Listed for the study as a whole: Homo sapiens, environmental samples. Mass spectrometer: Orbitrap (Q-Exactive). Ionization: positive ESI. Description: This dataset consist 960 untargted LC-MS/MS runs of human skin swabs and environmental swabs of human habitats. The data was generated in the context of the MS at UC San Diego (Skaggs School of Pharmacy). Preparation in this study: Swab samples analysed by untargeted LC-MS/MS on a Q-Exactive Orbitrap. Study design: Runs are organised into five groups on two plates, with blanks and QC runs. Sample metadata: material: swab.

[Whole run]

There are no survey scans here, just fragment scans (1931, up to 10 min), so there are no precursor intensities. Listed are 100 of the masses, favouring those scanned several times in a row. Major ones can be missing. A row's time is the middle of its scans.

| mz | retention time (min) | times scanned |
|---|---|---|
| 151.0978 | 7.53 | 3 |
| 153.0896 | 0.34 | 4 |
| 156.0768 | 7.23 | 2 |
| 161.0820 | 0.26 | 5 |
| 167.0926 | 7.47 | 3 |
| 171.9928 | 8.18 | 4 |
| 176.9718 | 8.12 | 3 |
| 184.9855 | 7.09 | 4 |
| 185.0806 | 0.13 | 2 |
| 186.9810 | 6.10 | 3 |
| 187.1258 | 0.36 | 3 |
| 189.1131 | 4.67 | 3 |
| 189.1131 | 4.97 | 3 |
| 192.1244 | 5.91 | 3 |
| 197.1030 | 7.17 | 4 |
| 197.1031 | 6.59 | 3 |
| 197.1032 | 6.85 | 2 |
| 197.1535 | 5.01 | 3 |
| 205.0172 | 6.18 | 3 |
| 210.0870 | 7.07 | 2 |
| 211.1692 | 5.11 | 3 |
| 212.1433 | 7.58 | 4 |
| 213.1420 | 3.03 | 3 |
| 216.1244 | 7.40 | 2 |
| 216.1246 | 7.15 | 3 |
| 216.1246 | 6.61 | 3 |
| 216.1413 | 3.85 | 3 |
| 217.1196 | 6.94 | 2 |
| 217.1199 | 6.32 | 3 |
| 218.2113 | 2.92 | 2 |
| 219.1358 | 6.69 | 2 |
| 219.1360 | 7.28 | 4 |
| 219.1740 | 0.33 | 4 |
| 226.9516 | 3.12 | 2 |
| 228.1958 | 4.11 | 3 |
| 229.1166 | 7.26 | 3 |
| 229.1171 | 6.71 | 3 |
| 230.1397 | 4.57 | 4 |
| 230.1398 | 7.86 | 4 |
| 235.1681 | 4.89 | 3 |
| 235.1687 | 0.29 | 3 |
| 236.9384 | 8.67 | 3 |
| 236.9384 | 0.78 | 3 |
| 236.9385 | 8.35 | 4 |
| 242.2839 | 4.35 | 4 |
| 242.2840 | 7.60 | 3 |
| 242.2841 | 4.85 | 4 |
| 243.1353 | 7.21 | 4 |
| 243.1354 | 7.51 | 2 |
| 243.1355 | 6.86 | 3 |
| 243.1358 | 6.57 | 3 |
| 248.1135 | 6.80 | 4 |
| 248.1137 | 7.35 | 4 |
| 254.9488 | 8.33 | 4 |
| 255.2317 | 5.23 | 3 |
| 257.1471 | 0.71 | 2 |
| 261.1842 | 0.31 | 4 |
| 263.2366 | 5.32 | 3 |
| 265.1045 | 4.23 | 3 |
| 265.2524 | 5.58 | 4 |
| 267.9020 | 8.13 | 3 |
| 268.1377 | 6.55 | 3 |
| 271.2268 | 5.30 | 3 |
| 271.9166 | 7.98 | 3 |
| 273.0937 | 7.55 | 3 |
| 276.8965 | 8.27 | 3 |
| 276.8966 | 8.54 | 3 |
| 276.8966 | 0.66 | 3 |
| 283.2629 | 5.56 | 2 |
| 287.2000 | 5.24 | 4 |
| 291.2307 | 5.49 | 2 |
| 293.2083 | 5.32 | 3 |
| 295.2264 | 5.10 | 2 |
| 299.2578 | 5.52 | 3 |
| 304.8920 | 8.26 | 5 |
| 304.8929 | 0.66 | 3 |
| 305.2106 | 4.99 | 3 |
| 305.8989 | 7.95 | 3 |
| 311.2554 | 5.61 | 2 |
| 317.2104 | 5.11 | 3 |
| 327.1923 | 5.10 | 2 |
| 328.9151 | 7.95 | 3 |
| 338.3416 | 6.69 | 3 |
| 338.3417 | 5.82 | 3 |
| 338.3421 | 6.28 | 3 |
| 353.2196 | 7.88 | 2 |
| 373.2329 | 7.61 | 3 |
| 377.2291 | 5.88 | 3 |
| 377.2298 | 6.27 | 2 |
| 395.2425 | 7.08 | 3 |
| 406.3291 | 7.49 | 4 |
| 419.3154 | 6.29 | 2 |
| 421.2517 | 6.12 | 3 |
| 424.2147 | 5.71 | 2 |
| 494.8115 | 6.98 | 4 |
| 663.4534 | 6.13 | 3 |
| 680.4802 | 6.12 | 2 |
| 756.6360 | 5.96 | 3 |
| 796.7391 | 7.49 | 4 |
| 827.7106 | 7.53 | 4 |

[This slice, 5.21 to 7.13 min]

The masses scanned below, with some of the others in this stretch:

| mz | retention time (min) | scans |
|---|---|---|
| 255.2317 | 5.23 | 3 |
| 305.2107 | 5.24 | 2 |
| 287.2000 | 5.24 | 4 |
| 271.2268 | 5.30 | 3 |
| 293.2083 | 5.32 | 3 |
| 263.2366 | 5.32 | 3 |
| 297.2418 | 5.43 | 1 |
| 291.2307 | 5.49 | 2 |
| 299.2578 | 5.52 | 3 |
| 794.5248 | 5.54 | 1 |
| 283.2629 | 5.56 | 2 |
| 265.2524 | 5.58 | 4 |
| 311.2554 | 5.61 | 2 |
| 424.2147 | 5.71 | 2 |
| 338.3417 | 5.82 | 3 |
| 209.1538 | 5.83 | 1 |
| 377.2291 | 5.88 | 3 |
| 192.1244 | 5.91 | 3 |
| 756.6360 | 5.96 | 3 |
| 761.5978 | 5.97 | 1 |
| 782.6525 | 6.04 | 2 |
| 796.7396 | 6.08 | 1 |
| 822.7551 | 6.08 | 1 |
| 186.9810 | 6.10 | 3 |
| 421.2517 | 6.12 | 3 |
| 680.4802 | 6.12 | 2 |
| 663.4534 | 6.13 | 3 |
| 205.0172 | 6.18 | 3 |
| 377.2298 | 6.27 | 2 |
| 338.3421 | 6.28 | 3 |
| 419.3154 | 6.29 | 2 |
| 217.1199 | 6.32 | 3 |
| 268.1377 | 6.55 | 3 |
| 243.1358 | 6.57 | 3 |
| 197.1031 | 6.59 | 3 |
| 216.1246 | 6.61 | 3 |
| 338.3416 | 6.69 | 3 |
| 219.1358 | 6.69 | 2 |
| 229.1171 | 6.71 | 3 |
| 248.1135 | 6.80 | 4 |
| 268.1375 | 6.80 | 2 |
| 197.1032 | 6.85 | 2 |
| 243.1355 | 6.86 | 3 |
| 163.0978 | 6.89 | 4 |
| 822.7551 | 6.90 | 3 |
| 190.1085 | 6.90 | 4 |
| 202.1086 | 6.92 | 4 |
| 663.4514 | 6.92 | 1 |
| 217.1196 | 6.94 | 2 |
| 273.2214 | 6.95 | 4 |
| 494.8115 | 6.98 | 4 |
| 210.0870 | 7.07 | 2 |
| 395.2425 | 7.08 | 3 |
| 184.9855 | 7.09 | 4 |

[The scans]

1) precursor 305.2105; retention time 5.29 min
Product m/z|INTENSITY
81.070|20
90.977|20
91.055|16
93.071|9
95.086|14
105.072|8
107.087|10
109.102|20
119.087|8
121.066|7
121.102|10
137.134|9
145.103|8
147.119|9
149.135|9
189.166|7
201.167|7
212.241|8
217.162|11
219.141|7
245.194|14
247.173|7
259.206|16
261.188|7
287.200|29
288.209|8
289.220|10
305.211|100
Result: Composition C19H29O3+; not identified further. (p = 0.99).
Assigned peaks: m/z 81.070 C6H9+; m/z 91.055 C7H7+; m/z 93.071 C7H9+; m/z 95.086 C7H11+; m/z 109.102 C8H13+ loss of C11H16O3; m/z 121.066 C8H9O+ loss of C11H20O2; m/z 121.102 C9H13+ loss of C10H16O3; m/z 137.134 C10H17+ loss of C9H12O3; m/z 259.206 C18H27O+ loss of CH2O2; m/z 287.200 C19H27O2+ loss of H2O; m/z 288.209 C19H28O2+•; m/z 305.211 C19H29O3+ (precursor)

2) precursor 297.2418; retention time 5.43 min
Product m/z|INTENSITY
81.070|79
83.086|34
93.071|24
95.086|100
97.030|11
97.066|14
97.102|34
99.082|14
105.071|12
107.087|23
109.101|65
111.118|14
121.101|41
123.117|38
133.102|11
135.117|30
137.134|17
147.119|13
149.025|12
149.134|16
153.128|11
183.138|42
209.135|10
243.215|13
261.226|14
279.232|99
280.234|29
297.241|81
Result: [M+H]+ of C18H32O3. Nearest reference: FA 18:2;O; the fit is partial.
Assigned peaks: m/z 81.070 C6H9+; m/z 83.086 C6H11+; m/z 95.086 C7H11+; m/z 97.102 C7H13+; m/z 105.071 C8H9+; m/z 109.101 C8H13+ loss of C10H20O3; m/z 121.101 C9H13+ loss of C9H20O3; m/z 123.117 C9H15+ loss of C9H18O3; m/z 133.102 C10H13+; m/z 135.117 C10H15+ loss of C8H18O3; m/z 153.128 C10H17O+ loss of C8H16O2; m/z 279.232 C18H31O2+ loss of H2O; m/z 297.241 C18H33O3+ (precursor)

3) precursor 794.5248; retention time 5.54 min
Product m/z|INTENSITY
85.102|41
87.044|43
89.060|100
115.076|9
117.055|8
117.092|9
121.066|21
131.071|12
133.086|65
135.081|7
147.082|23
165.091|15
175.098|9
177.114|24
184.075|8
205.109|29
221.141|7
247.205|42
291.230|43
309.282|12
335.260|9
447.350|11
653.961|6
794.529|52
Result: Ion C40H76NO14+, likely [M+NH4]+ of C40H72O14; structure open. (p = 0.93).
Assigned peaks: m/z 85.102 C6H13+; m/z 87.044 C4H7O2+; m/z 89.060 C4H9O2+; m/z 115.076 C6H11O2+; m/z 117.055 C5H9O3+; m/z 117.092 C6H13O2+; m/z 121.066 C8H9O+; m/z 131.071 C6H11O3+; m/z 133.086 C6H13O3+; m/z 135.081 C9H11O+; m/z 147.082 C10H11O+; m/z 165.091 C10H13O2+; m/z 175.098 C8H15O4+; m/z 335.260 C21H35O3+; m/z 794.529 C40H76NO14+ (precursor)
Possible structures for C40H72O14 [M+NH4]+ (probability): 50% CCCCCCCCCc1ccc(OCCOCCOCCOCCOCCOCCOCCOCCOCCOCCOCCOCCC(=O)O)cc1; 9% CCCCCCCCCc1ccc(OCCOCCOCCOCCOCCOCCOCCOCCOCCOCCOCCOCC(=O)OC)cc1; 6% CCCCCCCCc1ccc(OCCOCCOCCOCCOCCOCCOCCOCCOCCOCCOCCOCCC(=O)OC)cc1; 35% other

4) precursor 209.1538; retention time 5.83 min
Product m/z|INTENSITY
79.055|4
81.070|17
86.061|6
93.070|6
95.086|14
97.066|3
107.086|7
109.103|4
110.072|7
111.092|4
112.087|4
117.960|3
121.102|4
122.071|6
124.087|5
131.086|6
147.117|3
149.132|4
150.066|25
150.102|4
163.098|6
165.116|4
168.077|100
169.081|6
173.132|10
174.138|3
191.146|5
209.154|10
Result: Composition C13H21O2+; not identified further. A better scan would help confirm this. Much of the strong signal is not assigned to this ion.

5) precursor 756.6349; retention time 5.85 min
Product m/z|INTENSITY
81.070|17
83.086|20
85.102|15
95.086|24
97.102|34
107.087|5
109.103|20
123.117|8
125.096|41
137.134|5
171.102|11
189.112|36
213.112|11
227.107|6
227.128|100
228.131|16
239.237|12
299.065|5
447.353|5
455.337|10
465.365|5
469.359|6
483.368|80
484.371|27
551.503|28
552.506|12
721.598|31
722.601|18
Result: Best ion formula, uncertain: C44H86NO8+.
Assigned peaks: m/z 81.070 C6H9+; m/z 83.086 C6H11+; m/z 85.102 C6H13+; m/z 95.086 C7H11+; m/z 97.102 C7H13+; m/z 123.117 C9H15+; m/z 125.096 C8H13O+; m/z 171.102 C9H15O3+; m/z 189.112 C9H17O4+; m/z 213.112 C11H17O4+; m/z 227.107 C15H15O2+; m/z 227.128 C12H19O4+; m/z 455.337 C26H47O6+; m/z 483.368 C28H51O6+; m/z 551.503 C35H67O4+; m/z 721.598 C44H81O7+ loss of H2O + NH3

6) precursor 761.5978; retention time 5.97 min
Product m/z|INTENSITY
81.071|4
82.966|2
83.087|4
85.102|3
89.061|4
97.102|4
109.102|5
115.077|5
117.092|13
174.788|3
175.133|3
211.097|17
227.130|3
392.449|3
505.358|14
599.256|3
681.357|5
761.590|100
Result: Small ions: 109.102 C8H13+, 97.102 C7H13+, 85.102 C6H13+, 83.087 C6H11+, 81.071 C6H9+.

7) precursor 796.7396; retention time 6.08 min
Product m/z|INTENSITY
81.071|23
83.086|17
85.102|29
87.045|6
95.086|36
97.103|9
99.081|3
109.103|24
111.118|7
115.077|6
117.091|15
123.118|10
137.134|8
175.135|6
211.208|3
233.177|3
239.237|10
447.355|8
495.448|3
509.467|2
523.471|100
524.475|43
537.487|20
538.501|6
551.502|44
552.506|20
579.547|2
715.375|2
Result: [M+NH4]+ of TG 46:0, C49H94O6 (rule-based lipid annotation).
Assigned peaks: m/z 83.086 C6H11+; m/z 85.102 C6H13+; m/z 87.045 C4H7O2+; m/z 95.086 C7H11+; m/z 97.103 C7H13+; m/z 115.077 C6H11O2+; m/z 117.091 C6H13O2+; m/z 239.237 C16H31O+

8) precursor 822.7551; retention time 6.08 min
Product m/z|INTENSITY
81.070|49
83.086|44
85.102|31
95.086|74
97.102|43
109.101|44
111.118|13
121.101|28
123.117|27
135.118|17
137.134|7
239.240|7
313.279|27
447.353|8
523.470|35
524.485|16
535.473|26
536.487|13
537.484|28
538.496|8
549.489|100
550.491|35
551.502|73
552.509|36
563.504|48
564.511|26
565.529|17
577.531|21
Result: Composition C51H100NO6+; not identified further. (p = 1.00).
Assigned peaks: m/z 81.070 C6H9+; m/z 83.086 C6H11+; m/z 85.102 C6H13+; m/z 95.086 C7H11+; m/z 97.102 C7H13+; m/z 109.101 C8H13+; m/z 111.118 C8H15+; m/z 121.101 C9H13+; m/z 123.117 C9H15+; m/z 135.118 C10H15+; m/z 137.134 C10H17+; m/z 313.279 C22H35N+•; m/z 535.473 C34H63O4+; m/z 549.489 C35H65O4+; m/z 563.504 C36H67O4+

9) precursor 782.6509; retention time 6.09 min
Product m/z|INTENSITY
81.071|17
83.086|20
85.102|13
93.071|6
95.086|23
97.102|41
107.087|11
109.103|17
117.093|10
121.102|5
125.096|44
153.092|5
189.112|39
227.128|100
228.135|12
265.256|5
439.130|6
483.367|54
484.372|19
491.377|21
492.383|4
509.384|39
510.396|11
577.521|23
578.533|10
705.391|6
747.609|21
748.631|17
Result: Small ions: 153.092 C9H13O2+, 97.102 C7H13+, 95.086 C7H11+, 93.071 C7H9+, 83.086 C6H11+.

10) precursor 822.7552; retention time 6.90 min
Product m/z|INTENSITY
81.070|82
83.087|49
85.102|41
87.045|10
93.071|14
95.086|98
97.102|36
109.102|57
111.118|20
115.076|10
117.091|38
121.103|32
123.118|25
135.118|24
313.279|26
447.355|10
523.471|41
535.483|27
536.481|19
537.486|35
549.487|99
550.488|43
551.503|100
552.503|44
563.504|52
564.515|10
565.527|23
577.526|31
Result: Composition C51H100NO6+; not identified further. (p = 1.00).
Assigned peaks: m/z 81.070 C6H9+; m/z 83.087 C6H11+; m/z 85.102 C6H13+; m/z 87.045 C4H7O2+; m/z 93.071 C7H9+; m/z 95.086 C7H11+; m/z 97.102 C7H13+; m/z 109.102 C8H13+; m/z 115.076 C6H11O2+; m/z 117.091 C6H13O2+; m/z 121.103 C9H13+; m/z 123.118 C9H15+; m/z 313.279 C22H35N+•; m/z 549.487 C35H65O4+; m/z 551.503 C35H67O4+; m/z 552.503 C34H66NO4+; m/z 563.504 C36H67O4+

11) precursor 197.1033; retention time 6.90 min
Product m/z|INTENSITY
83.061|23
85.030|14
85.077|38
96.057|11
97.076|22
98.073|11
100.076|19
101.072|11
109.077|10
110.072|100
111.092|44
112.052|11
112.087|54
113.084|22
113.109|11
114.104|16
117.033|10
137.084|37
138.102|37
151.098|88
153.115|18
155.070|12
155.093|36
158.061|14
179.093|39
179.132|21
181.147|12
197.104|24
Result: Ion C8H13N4O2+, likely [M+H]+ of C8H12N4O2; structure open. (p = 0.84).
Assigned peaks: m/z 83.061 C4H7N2+ loss of C4H6N2O2; m/z 85.030 C4H5O2+ loss of C4H8N4; m/z 85.077 C4H9N2+ loss of C4H4N2O2; m/z 97.076 C5H9N2+ loss of C3H4N2O2; m/z 100.076 C5H10NO+ loss of C3H3N3O; m/z 109.077 C6H9N2+ loss of C2H4N2O2; m/z 110.072 C5H8N3+ loss of C3H5NO2; m/z 111.092 C6H11N2+ loss of C2H2N2O2; m/z 112.087 C5H10N3+ loss of C3H3NO2; m/z 114.104 C5H12N3+ loss of C3HNO2; m/z 138.102 C7H12N3+ loss of CHNO2; m/z 151.098 C7H11N4+ loss of CH2O2; m/z 155.070 C6H9N3O2+•; m/z 155.093 C6H11N4O+ loss of C2H2O; m/z 179.093 C8H11N4O+ loss of H2O; m/z 197.104 C8H13N4O2+ (precursor)
Possible structures for C8H12N4O2 [M+H]+ (probability): 9% 2-acetamido-3-(1H-imidazol-5-yl)propanamide, CC(=O)NC(Cc1cnc[nH]1)C(N)=O; 6% N-acetyl-2-amino-3-(1H-imidazol-5-yl)propanamide, CC(=O)NC(=O)C(N)Cc1cnc[nH]1; 3% CC(=N)NC(Cc1cnc[nH]1)C(=O)O (in silico); 82% other

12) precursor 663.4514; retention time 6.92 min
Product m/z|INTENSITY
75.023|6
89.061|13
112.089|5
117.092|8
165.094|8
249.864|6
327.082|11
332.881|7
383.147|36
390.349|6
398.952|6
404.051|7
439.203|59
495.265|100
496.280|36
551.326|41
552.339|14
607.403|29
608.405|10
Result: Best ion formula, uncertain: C42H64O4P+. The call may need more than this one scan.

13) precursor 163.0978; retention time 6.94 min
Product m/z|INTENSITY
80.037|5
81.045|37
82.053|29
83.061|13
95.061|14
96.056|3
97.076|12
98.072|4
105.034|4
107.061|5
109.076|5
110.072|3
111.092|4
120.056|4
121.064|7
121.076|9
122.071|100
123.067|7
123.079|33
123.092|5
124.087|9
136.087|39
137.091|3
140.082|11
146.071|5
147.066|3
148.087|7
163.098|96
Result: Composition C8H11N4+; not identified further. (p = 1.00).
Assigned peaks: m/z 81.045 C4H5N2+ loss of C4H6N2; m/z 83.061 C4H7N2+ loss of C4H4N2; m/z 95.061 C5H7N2+ loss of C3H4N2; m/z 97.076 C5H9N2+ loss of C3H2N2; m/z 98.072 C4H8N3+ loss of C4H3N; m/z 107.061 C6H7N2+ loss of C2H4N2; m/z 109.076 C6H9N2+ loss of C2H2N2; m/z 120.056 C6H6N3+ loss of C2H5N; m/z 121.076 C7H9N2+ loss of CH2N2; m/z 122.071 C6H8N3+ loss of C2H3N; m/z 123.067 C5H7N4+ loss of C3H4; m/z 123.079 C6H9N3+•; m/z 123.092 C7H11N2+ loss of CN2; m/z 124.087 C6H10N3+ loss of C2HN; m/z 136.087 C7H10N3+ loss of HCN; m/z 146.071 C8H8N3+ loss of NH3; m/z 163.098 C8H11N4+ (precursor)

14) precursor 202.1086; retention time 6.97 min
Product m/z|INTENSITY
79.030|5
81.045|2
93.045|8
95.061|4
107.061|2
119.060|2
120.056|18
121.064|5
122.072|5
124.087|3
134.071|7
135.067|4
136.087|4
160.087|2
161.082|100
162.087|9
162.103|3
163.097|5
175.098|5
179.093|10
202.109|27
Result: Composition C10H12N5+; not identified further. (p = 0.99).
Assigned peaks: m/z 79.030 C4H3N2+ loss of C6H9N3; m/z 93.045 C5H5N2+ loss of C5H7N3; m/z 120.056 C6H6N3+ loss of C4H6N2; m/z 122.072 C6H8N3+ loss of C4H4N2; m/z 134.071 C7H8N3+ loss of C3H4N2; m/z 136.087 C7H10N3+ loss of C3H2N2; m/z 161.082 C8H9N4+ loss of C2H3N; m/z 175.098 C9H11N4+ loss of HCN; m/z 202.109 C10H12N5+ (precursor)

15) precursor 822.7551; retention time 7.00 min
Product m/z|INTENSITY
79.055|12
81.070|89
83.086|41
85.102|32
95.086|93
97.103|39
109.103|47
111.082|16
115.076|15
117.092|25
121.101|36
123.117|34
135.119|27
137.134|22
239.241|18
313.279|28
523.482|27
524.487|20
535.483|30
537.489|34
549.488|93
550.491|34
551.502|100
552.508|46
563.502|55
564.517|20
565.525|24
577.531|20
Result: Lipid: TG 48:1 (C51H96O6, [M+NH4]+).
Assigned peaks: m/z 79.055 C6H7+; m/z 81.070 C6H9+; m/z 83.086 C6H11+; m/z 85.102 C6H13+; m/z 95.086 C7H11+; m/z 111.082 C7H11O+; m/z 115.076 C6H11O2+; m/z 121.101 C9H13+; m/z 123.117 C9H15+; m/z 537.489 C34H65O4+; m/z 549.488 C35H65O4+

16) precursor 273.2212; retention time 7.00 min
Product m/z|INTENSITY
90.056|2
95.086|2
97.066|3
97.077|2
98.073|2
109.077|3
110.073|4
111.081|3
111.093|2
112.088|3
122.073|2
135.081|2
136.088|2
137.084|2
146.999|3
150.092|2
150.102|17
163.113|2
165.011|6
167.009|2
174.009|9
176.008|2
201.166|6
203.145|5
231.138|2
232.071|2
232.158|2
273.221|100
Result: Best ion formula, uncertain: C19H29O+. A better scan would help confirm this.

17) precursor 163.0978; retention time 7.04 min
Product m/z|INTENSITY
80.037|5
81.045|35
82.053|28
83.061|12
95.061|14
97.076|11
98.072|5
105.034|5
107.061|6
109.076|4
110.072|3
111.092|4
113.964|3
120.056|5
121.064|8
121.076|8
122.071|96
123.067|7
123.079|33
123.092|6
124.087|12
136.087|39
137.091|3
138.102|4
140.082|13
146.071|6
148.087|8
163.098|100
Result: Composition C8H11N4+; not identified further. (p = 1.00).
Assigned peaks: m/z 81.045 C4H5N2+ loss of C4H6N2; m/z 83.061 C4H7N2+ loss of C4H4N2; m/z 95.061 C5H7N2+ loss of C3H4N2; m/z 97.076 C5H9N2+ loss of C3H2N2; m/z 98.072 C4H8N3+ loss of C4H3N; m/z 107.061 C6H7N2+ loss of C2H4N2; m/z 109.076 C6H9N2+ loss of C2H2N2; m/z 120.056 C6H6N3+ loss of C2H5N; m/z 121.076 C7H9N2+ loss of CH2N2; m/z 122.071 C6H8N3+ loss of C2H3N; m/z 123.067 C5H7N4+ loss of C3H4; m/z 123.079 C6H9N3+•; m/z 123.092 C7H11N2+ loss of CN2; m/z 124.087 C6H10N3+ loss of C2HN; m/z 136.087 C7H10N3+ loss of HCN; m/z 146.071 C8H8N3+ loss of NH3; m/z 163.098 C8H11N4+ (precursor)

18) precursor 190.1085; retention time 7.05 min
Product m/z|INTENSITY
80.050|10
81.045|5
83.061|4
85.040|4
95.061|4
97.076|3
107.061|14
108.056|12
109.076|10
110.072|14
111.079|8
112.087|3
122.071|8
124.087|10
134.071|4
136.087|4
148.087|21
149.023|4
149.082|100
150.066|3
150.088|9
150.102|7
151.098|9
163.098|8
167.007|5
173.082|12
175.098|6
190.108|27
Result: Composition C9H12N5+; not identified further. (p = 0.97).
Assigned peaks: m/z 80.050 C5H6N+ loss of C4H6N4; m/z 81.045 C4H5N2+ loss of C5H7N3; m/z 107.061 C6H7N2+ loss of C3H5N3; m/z 108.056 C5H6N3+ loss of C4H6N2; m/z 109.076 C6H9N2+ loss of C3H3N3; m/z 110.072 C5H8N3+ loss of C4H4N2; m/z 122.071 C6H8N3+ loss of C3H4N2; m/z 124.087 C6H10N3+ loss of C3H2N2; m/z 136.087 C7H10N3+ loss of C2H2N2; m/z 148.087 C8H10N3+ loss of CH2N2; m/z 149.082 C7H9N4+ loss of C2H3N; m/z 150.102 C8H12N3+ loss of CN2; m/z 151.098 C7H11N4+ loss of C2HN; m/z 163.098 C8H11N4+ loss of HCN; m/z 173.082 C9H9N4+ loss of NH3; m/z 190.108 C9H12N5+ (precursor)

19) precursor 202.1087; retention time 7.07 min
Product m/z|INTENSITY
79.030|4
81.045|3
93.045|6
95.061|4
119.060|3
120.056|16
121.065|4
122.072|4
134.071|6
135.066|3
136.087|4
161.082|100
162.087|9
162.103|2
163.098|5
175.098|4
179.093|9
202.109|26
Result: Composition C10H12N5+; not identified further. (p = 0.99).
Assigned peaks: m/z 79.030 C4H3N2+ loss of C6H9N3; m/z 93.045 C5H5N2+ loss of C5H7N3; m/z 120.056 C6H6N3+ loss of C4H6N2; m/z 122.072 C6H8N3+ loss of C4H4N2; m/z 134.071 C7H8N3+ loss of C3H4N2; m/z 136.087 C7H10N3+ loss of C3H2N2; m/z 161.082 C8H9N4+ loss of C2H3N; m/z 163.098 C8H11N4+ loss of C2HN; m/z 202.109 C10H12N5+ (precursor)

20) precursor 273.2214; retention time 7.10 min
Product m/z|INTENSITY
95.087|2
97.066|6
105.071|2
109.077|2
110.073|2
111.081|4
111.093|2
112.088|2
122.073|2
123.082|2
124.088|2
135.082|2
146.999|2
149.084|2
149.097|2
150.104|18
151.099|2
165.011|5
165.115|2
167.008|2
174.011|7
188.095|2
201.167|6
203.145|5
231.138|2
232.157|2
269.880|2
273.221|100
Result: Ion C19H29O+, likely [M+H]+ of C19H28O; structure open. A better scan would help confirm this. (p = 0.70).
Assigned peaks: m/z 95.087 C7H11+ loss of C12H18O; m/z 97.066 C6H9O+ loss of C13H20; m/z 105.071 C8H9+ loss of C11H20O; m/z 111.081 C7H11O+ loss of C12H18; m/z 122.073 C8H10O+•; m/z 123.082 C8H11O+ loss of C11H18; m/z 135.082 C9H11O+ loss of C10H18; m/z 149.097 C10H13O+ loss of C9H16; m/z 150.104 C10H14O+•; m/z 273.221 C19H29O+ (precursor)

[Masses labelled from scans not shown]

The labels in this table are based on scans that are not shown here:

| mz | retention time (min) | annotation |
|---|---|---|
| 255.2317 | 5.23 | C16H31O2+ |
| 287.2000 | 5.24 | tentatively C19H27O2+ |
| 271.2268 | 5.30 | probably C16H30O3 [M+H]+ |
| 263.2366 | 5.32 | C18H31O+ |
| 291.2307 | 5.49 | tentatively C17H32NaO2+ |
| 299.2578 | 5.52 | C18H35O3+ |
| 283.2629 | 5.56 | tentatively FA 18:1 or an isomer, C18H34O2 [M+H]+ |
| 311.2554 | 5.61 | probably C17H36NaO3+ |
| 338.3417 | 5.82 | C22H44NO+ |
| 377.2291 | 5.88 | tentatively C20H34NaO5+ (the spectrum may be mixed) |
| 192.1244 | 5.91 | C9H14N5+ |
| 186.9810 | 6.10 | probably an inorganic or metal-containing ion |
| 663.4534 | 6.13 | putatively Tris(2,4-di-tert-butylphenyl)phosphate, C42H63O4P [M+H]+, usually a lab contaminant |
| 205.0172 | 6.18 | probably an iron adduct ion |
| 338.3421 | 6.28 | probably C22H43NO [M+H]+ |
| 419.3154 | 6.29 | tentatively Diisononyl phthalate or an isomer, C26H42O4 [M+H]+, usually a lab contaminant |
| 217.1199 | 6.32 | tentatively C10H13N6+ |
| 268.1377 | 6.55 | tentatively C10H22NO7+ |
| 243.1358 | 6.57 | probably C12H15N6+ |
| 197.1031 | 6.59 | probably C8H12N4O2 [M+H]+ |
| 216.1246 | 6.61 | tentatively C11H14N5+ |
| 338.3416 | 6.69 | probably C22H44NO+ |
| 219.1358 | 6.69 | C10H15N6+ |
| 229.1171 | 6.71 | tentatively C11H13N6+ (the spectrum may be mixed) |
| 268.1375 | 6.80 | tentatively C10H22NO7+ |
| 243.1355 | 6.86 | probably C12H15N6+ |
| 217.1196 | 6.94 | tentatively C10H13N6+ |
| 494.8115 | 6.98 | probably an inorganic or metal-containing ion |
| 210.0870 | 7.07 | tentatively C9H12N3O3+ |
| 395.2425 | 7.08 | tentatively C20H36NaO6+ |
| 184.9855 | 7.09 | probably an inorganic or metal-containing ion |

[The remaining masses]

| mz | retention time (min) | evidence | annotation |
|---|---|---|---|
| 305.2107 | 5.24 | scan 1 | C19H29O3+ |
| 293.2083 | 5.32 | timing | probably [M+Na]+ of the molecule that gives 271.2268 (C16H30O3) |
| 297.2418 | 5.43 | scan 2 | tentatively FA 18:2;O or an isomer, C18H32O3 [M+H]+ |
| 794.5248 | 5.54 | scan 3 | probably C40H72O14 [M+NH4]+, in a PEG-type series, so probably a contaminant |
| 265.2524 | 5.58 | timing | probably [M+H-H2O]+ of the molecule that gives 283.2629 (tentatively FA 18:1 or an isomer) |
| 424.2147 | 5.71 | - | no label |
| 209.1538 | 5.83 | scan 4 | probably C13H21O2+ (the spectrum may be mixed) |
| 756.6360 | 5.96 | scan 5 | tentatively C44H86NO8+ |
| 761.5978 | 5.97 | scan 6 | no label |
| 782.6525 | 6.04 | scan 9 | no label |
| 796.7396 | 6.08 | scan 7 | TG 46:0, C49H94O6 [M+NH4]+ |
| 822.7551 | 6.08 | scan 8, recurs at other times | C51H100NO6+ (perhaps background, or a peak's tail) |
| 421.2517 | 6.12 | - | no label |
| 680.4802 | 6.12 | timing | probably [M+NH4]+ of the molecule that gives 663.4534 (putatively Tris(2,4-di-tert-butylphenyl)phosphate), usually a lab contaminant |
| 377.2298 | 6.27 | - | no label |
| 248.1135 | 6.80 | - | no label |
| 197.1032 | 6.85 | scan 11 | probably C8H12N4O2 [M+H]+ |
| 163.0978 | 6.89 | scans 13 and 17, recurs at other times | C8H11N4+ (perhaps background, or a peak's tail) |
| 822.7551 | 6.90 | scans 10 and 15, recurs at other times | TG 48:1, C51H96O6 [M+NH4]+ (perhaps background, or a peak's tail) |
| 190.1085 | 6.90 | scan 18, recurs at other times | C9H12N5+ (perhaps background, or a peak's tail) |
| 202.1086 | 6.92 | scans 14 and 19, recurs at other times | C10H12N5+ (perhaps background, or a peak's tail) |
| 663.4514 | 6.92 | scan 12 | tentatively C42H64O4P+ |
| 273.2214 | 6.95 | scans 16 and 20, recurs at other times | probably C19H28O [M+H]+ (perhaps background, or a peak's tail) |

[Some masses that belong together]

- At 5.30 min, 2 masses probably come from one molecule, C16H30O3: 271.2268 [M+H]+ and 293.2083 [M+Na]+.
- At 5.56 min, 2 masses probably come from one molecule, tentatively FA 18:1 or an isomer (C18H34O2): 283.2629 [M+H]+ and 265.2524 [M+H-H2O]+.
- At 6.13 min, 2 masses probably come from one molecule, putatively Tris(2,4-di-tert-butylphenyl)phosphate (C42H63O4P), usually a lab contaminant: 663.4534 [M+H]+ and 680.4802 [M+NH4]+.